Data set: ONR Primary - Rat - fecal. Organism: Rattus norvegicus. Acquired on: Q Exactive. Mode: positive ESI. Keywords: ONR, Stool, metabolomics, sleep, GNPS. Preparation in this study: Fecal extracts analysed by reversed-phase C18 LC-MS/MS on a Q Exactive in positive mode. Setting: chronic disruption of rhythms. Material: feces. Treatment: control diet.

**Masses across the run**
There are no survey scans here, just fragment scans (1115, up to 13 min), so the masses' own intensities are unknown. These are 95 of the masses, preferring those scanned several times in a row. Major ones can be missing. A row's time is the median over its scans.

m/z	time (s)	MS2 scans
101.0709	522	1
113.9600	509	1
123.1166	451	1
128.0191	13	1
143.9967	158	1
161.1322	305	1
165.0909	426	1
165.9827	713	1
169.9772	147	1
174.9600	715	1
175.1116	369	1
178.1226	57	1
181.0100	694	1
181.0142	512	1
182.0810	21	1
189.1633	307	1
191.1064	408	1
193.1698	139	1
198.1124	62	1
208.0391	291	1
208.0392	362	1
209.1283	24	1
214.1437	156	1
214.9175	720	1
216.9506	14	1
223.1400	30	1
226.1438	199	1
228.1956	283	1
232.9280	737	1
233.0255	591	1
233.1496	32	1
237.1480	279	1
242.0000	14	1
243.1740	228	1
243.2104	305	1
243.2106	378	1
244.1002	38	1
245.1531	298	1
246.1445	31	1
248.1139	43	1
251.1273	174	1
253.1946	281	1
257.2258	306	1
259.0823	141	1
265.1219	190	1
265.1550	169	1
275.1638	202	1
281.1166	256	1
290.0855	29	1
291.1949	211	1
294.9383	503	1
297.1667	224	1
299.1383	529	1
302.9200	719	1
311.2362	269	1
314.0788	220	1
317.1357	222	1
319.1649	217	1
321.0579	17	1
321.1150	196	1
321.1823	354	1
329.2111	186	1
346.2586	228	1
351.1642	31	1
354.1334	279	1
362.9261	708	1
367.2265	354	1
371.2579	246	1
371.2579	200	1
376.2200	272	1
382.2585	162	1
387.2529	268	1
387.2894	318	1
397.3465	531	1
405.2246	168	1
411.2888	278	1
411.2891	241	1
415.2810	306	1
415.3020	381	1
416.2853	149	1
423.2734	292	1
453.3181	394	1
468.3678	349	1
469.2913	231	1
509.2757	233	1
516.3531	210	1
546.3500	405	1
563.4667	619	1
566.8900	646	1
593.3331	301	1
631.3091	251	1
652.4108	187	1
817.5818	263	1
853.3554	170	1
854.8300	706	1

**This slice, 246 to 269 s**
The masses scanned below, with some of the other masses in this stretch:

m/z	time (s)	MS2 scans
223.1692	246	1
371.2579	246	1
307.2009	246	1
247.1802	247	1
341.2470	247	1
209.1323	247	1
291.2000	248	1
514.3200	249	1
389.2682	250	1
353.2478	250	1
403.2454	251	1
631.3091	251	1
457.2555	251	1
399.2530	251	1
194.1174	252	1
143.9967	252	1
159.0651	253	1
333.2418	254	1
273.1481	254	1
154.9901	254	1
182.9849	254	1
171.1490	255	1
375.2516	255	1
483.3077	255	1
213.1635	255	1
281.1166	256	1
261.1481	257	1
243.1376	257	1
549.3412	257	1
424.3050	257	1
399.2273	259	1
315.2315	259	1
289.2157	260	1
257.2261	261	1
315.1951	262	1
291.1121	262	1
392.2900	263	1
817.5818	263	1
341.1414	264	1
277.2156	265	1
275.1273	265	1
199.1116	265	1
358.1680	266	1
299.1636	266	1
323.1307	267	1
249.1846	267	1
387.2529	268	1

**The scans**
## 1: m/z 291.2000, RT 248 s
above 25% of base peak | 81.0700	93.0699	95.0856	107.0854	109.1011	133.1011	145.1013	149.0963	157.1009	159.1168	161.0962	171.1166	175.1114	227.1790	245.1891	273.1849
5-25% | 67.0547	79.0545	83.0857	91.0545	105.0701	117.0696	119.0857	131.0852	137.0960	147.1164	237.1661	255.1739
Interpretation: Small ions: 91.0545 C7H7+, 83.0857 C6H11+, 81.0700 C6H9+, 79.0545 C6H7+, 67.0547 C5H7+.

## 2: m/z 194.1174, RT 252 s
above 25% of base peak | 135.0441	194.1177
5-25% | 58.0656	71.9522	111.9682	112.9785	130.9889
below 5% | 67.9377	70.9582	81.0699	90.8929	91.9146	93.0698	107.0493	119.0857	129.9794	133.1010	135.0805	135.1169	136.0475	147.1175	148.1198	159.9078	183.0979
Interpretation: Likely formula C11H16NO2 ([M]+, ion C11H16NO2+).
Peak assignments: m/z 58.0656 C3H8N+; m/z 107.0493 C7H7O+; m/z 135.0441 C8H7O2+; m/z 194.1177 precursor
Possible structures for C11H16NO2 [M]+ (probability): (4-carboxyphenyl)methyl-trimethylazanium, C[N+](C)(C)Cc1ccc(C(=O)O)cc1 0.48; (3-carboxyphenyl)methyl-trimethylazanium, C[N+](C)(C)Cc1cccc(C(=O)O)c1 0.03; other 0.49

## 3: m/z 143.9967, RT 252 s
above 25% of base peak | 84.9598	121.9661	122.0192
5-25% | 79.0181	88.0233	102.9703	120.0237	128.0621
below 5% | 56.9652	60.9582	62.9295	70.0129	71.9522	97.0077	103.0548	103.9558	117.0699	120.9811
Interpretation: Likely inorganic or metal-containing ion.

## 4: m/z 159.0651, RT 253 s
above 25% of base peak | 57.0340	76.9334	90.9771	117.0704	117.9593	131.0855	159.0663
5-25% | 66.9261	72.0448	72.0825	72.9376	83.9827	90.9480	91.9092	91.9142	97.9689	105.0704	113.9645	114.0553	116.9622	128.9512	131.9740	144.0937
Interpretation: Tentative composition C7H11O4+. A better scan would help confirm this.

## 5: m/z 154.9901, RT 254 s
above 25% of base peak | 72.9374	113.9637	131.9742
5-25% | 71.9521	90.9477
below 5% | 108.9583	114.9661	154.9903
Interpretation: Likely inorganic or metal-containing ion.

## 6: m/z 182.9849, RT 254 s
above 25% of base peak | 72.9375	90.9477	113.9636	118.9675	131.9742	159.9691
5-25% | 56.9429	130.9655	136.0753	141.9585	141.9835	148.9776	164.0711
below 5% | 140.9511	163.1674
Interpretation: Likely inorganic or metal-containing ion.

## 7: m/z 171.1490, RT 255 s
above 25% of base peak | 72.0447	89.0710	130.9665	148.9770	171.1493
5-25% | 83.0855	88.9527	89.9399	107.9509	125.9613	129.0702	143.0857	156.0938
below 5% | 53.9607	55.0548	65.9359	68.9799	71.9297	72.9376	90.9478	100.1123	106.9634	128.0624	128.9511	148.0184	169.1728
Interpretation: Tentatively 3-Cyclohexyl-1,1-dimethylurea, CN(C)C(=O)NC1CCCCC1 (C9H18N2O, [M+H]+).

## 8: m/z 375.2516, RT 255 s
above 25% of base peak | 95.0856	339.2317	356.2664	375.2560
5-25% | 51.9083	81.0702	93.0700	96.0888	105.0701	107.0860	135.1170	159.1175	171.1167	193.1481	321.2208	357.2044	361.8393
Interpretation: Composition C23H35O4+; not identified further.
Peak assignments: m/z 81.0702 C6H9+; m/z 93.0700 C7H9+; m/z 95.0856 C7H11+; m/z 105.0701 C8H9+; m/z 107.0860 C8H11+; m/z 135.1170 C10H15+; m/z 159.1175 C12H15+; m/z 171.1167 C13H15+; m/z 321.2208 C23H29O+; m/z 339.2317 C23H31O2+; m/z 375.2560 precursor

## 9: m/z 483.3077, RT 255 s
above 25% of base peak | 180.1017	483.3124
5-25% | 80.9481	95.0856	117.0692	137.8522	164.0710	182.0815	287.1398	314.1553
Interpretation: Small ions: 117.0692 C9H9+, 95.0856 C7H11+.

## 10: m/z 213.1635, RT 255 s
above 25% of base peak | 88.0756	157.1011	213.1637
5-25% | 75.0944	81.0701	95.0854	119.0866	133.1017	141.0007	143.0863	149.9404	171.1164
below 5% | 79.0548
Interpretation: Tentative composition C16H21+.
Peak assignments: m/z 79.0548 C6H7+; m/z 81.0701 C6H9+; m/z 95.0854 C7H11+; m/z 119.0866 C9H11+; m/z 133.1017 C10H13+; m/z 143.0863 C11H11+; m/z 157.1011 C12H13+; m/z 171.1164 C13H15+; m/z 213.1637 precursor

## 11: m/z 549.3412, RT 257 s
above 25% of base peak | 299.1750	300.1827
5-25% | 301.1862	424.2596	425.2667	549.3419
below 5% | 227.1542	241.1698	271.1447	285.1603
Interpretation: Tentative composition C32H45N4O4+. A better scan would help confirm this.
Peak assignments: m/z 299.1750 C18H23N2O2+; m/z 300.1827 C18H24N2O2+•; m/z 424.2596 C25H34N3O3+; m/z 549.3419 precursor

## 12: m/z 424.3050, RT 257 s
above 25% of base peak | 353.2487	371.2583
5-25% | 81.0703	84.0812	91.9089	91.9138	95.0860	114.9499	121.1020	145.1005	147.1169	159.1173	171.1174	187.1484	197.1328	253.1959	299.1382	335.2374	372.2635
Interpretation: [M+NH4]+ of C24H38O5; probably 3-Dehydrocholic acid, CC(CCC(=O)O)C1CCC2C3C(O)CC4CC(=O)CCC4(C)C3CC(O)C12C or a near isomer. Likely class: Steroids and steroid derivatives.
Peak assignments: m/z 81.0703 C6H9+; m/z 95.0860 C7H11+; m/z 121.1020 C9H13+; m/z 145.1005 C11H13+; m/z 147.1169 C11H15+; m/z 159.1173 C12H15+; m/z 171.1174 C13H15+; m/z 187.1484 C14H19+; m/z 197.1328 C15H17+; m/z 335.2374 C24H31O+; m/z 353.2487 C24H33O2+; m/z 371.2583 C24H35O3+
Possible structures for C24H38O5 [M+NH4]+ (probability): 3-Dehydrocholic acid, CC(CCC(=O)O)C1CCC2C3C(O)CC4CC(=O)CCC4(C)C3CC(O)C12C 0.37; other 0.63

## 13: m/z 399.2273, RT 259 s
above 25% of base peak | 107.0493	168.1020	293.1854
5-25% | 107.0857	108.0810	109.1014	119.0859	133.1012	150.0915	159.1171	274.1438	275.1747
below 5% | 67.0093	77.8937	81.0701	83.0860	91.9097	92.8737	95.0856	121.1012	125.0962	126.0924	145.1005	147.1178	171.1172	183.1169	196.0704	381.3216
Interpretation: Likely formula C23H30N2O4 ([M+H]+, ion C23H31N2O4+).
Peak assignments: m/z 83.0860 C6H11+; m/z 95.0856 C7H11+; m/z 107.0493 C7H7O+; m/z 107.0857 C8H11+; m/z 108.0810 C7H10N+; m/z 109.1014 C8H13+; m/z 119.0859 C9H11+; m/z 121.1012 C9H13+; m/z 125.0962 C8H13O+; m/z 133.1012 C10H13+; m/z 150.0915 C9H12NO+; m/z 159.1171 C12H15+; m/z 168.1020 C9H14NO2+; m/z 274.1438 C16H20NO3+; m/z 275.1747 C16H23N2O2+; m/z 293.1854 C16H25N2O3+

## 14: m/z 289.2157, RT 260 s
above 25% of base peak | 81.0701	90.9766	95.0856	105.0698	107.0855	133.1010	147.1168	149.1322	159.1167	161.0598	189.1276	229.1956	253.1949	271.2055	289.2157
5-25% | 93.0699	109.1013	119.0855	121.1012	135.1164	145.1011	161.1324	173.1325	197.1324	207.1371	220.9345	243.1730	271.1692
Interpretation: Composition C19H29O2+; not identified further.
Peak assignments: m/z 81.0701 C6H9+; m/z 93.0699 C7H9+; m/z 95.0856 C7H11+; m/z 105.0698 C8H9+; m/z 107.0855 C8H11+; m/z 109.1013 C8H13+; m/z 119.0855 C9H11+; m/z 121.1012 C9H13+; m/z 133.1010 C10H13+; m/z 135.1164 C10H15+; m/z 145.1011 C11H13+; m/z 147.1168 C11H15+; m/z 149.1322 C11H17+; m/z 159.1167 C12H15+; m/z 161.0598 C10H9O2+; m/z 161.1324 C12H17+; m/z 173.1325 C13H17+; m/z 189.1276 C13H17O+; m/z 229.1956 C17H25+; m/z 253.1949 C19H25+; m/z 271.2055 C19H27O+; m/z 289.2157 precursor
Possible structures (probability): Oxandrolone, CC12COC(=O)CC1CCC1C2CCC2(C)C1CCC2(C)O as [M+H-H2O]+ 0.11; CC1CCC2C3CCC4CC(=O)OC(O)C4(C)C3CCC12C as [M+H-H2O]+ 0.06; CC12CCC(=O)OC1CCC1C2CCC2(C)C1CCC2(C)O as [M+H-H2O]+ 0.03; CC12CC(=O)C3C(CCC4CCCCC43C)C1CCC2=O as [M+H]+ 0.03; other 0.77

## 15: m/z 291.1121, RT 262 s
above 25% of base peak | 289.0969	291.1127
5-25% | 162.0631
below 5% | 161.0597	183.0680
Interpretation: Tentative composition C18H15N2O2+. A better scan would help confirm this.

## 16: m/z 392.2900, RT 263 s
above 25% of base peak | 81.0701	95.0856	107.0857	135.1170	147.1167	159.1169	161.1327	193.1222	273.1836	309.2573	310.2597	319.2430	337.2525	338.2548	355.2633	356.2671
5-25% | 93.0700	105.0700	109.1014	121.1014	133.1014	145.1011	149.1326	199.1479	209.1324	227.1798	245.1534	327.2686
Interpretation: Ranked ion formulas (unconfirmed): C22H38N3O3+, score 0.18. Small ions: 161.1327 C12H17+, 159.1169 C12H15+, 149.1326 C11H17+, 147.1167 C11H15+, 145.1011 C11H13+, 135.1170 C10H15+, 133.1014 C10H13+, 121.1014 C9H13+, 109.1014 C8H13+, 107.0857 C8H11+, 105.0700 C8H9+, 95.0856 C7H11+, 93.0700 C7H9+, 81.0701 C6H9+.

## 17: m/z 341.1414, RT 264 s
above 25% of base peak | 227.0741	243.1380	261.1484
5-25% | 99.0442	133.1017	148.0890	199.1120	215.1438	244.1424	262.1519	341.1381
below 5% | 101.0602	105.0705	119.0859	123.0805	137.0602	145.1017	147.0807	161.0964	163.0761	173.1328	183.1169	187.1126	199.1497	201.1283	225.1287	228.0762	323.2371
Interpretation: Tentative composition C17H25O5S+. Another ion of the same compound would help confirm this.
Peak assignments: m/z 99.0442 C5H7O2+; m/z 101.0602 C5H9O2+; m/z 133.1017 C10H13+; m/z 163.0761 C10H11O2+; m/z 199.1120 C14H15O+; m/z 215.1438 C15H19O+; m/z 227.0741 C11H15O3S+; m/z 243.1380 C16H19O2+; m/z 261.1484 C16H21O3+; m/z 341.1381 precursor

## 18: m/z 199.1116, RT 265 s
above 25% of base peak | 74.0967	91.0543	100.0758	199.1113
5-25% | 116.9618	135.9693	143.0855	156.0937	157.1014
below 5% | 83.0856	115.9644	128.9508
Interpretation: Composition C14H15O+; not identified further. A better scan would help confirm this.

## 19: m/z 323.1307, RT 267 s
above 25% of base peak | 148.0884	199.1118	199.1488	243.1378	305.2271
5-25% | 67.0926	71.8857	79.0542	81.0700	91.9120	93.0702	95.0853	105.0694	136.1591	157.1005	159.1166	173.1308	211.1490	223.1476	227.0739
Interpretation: Tentative composition C17H23O4S+.
Peak assignments: m/z 79.0542 C6H7+; m/z 81.0700 C6H9+; m/z 93.0702 C7H9+; m/z 95.0853 C7H11+; m/z 105.0694 C8H9+; m/z 148.0884 C10H12O+•; m/z 157.1005 C12H13+; m/z 159.1166 C12H15+; m/z 199.1118 C14H15O+; m/z 199.1488 C15H19+; m/z 211.1490 C16H19+; m/z 223.1476 C17H19+; m/z 227.0739 C11H15O3S+; m/z 243.1378 C16H19O2+

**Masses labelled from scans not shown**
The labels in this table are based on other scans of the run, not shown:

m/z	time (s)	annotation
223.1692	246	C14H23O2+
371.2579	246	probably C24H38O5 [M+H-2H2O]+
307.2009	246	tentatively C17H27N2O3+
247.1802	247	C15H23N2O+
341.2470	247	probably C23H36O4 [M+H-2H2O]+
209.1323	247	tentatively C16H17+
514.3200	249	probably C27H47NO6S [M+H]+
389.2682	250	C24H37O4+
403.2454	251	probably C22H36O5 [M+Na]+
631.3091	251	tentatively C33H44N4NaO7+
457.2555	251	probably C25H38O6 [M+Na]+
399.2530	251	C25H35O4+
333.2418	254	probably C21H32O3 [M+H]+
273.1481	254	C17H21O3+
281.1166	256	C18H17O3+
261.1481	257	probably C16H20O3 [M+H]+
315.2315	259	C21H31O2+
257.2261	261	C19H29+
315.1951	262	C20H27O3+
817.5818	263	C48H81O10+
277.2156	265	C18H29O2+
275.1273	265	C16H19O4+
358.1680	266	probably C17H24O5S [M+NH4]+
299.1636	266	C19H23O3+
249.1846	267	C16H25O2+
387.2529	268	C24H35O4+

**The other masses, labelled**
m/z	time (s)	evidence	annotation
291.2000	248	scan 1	unknown
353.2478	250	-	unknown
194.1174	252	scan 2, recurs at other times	probably C11H16NO2 [M]+ (perhaps background, or a peak's tail)
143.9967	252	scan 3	probably an inorganic or metal-containing ion
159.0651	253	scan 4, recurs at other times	tentatively C7H11O4+ (perhaps background, or a peak's tail)
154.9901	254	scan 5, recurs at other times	probably an inorganic or metal-containing ion (perhaps background, or a peak's tail)
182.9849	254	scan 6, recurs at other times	probably an inorganic or metal-containing ion (perhaps background, or a peak's tail)
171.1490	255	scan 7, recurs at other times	tentatively 3-Cyclohexyl-1,1-dimethylurea, C9H18N2O [M+H]+ (perhaps background, or a peak's tail)
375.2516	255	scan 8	C23H35O4+
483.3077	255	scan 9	unknown
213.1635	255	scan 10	tentatively C16H21+
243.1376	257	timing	probably [M+H-H2O]+ of the molecule that gives 261.1481 (C16H20O3)
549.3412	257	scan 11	tentatively C32H45N4O4+
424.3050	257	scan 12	likely 3-Dehydrocholic acid or an isomer, C24H38O5 [M+NH4]+
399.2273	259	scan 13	probably C23H30N2O4 [M+H]+
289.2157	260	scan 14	C19H29O2+
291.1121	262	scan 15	tentatively C18H15N2O2+
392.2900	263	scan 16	unknown
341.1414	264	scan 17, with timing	probably [M+H]+ of the molecule that gives 358.1680 (C17H24O5S)
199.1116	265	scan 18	probably C14H15O+
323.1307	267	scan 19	tentatively C17H23O4S+

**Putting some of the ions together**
- At 257 s, 2 masses probably come from one molecule, C16H20O3: 261.1481 [M+H]+ and 243.1376 [M+H-H2O]+.
- At 266 s, 2 masses probably come from one molecule, C17H24O5S: 358.1680 [M+NH4]+ and 341.1414 [M+H]+.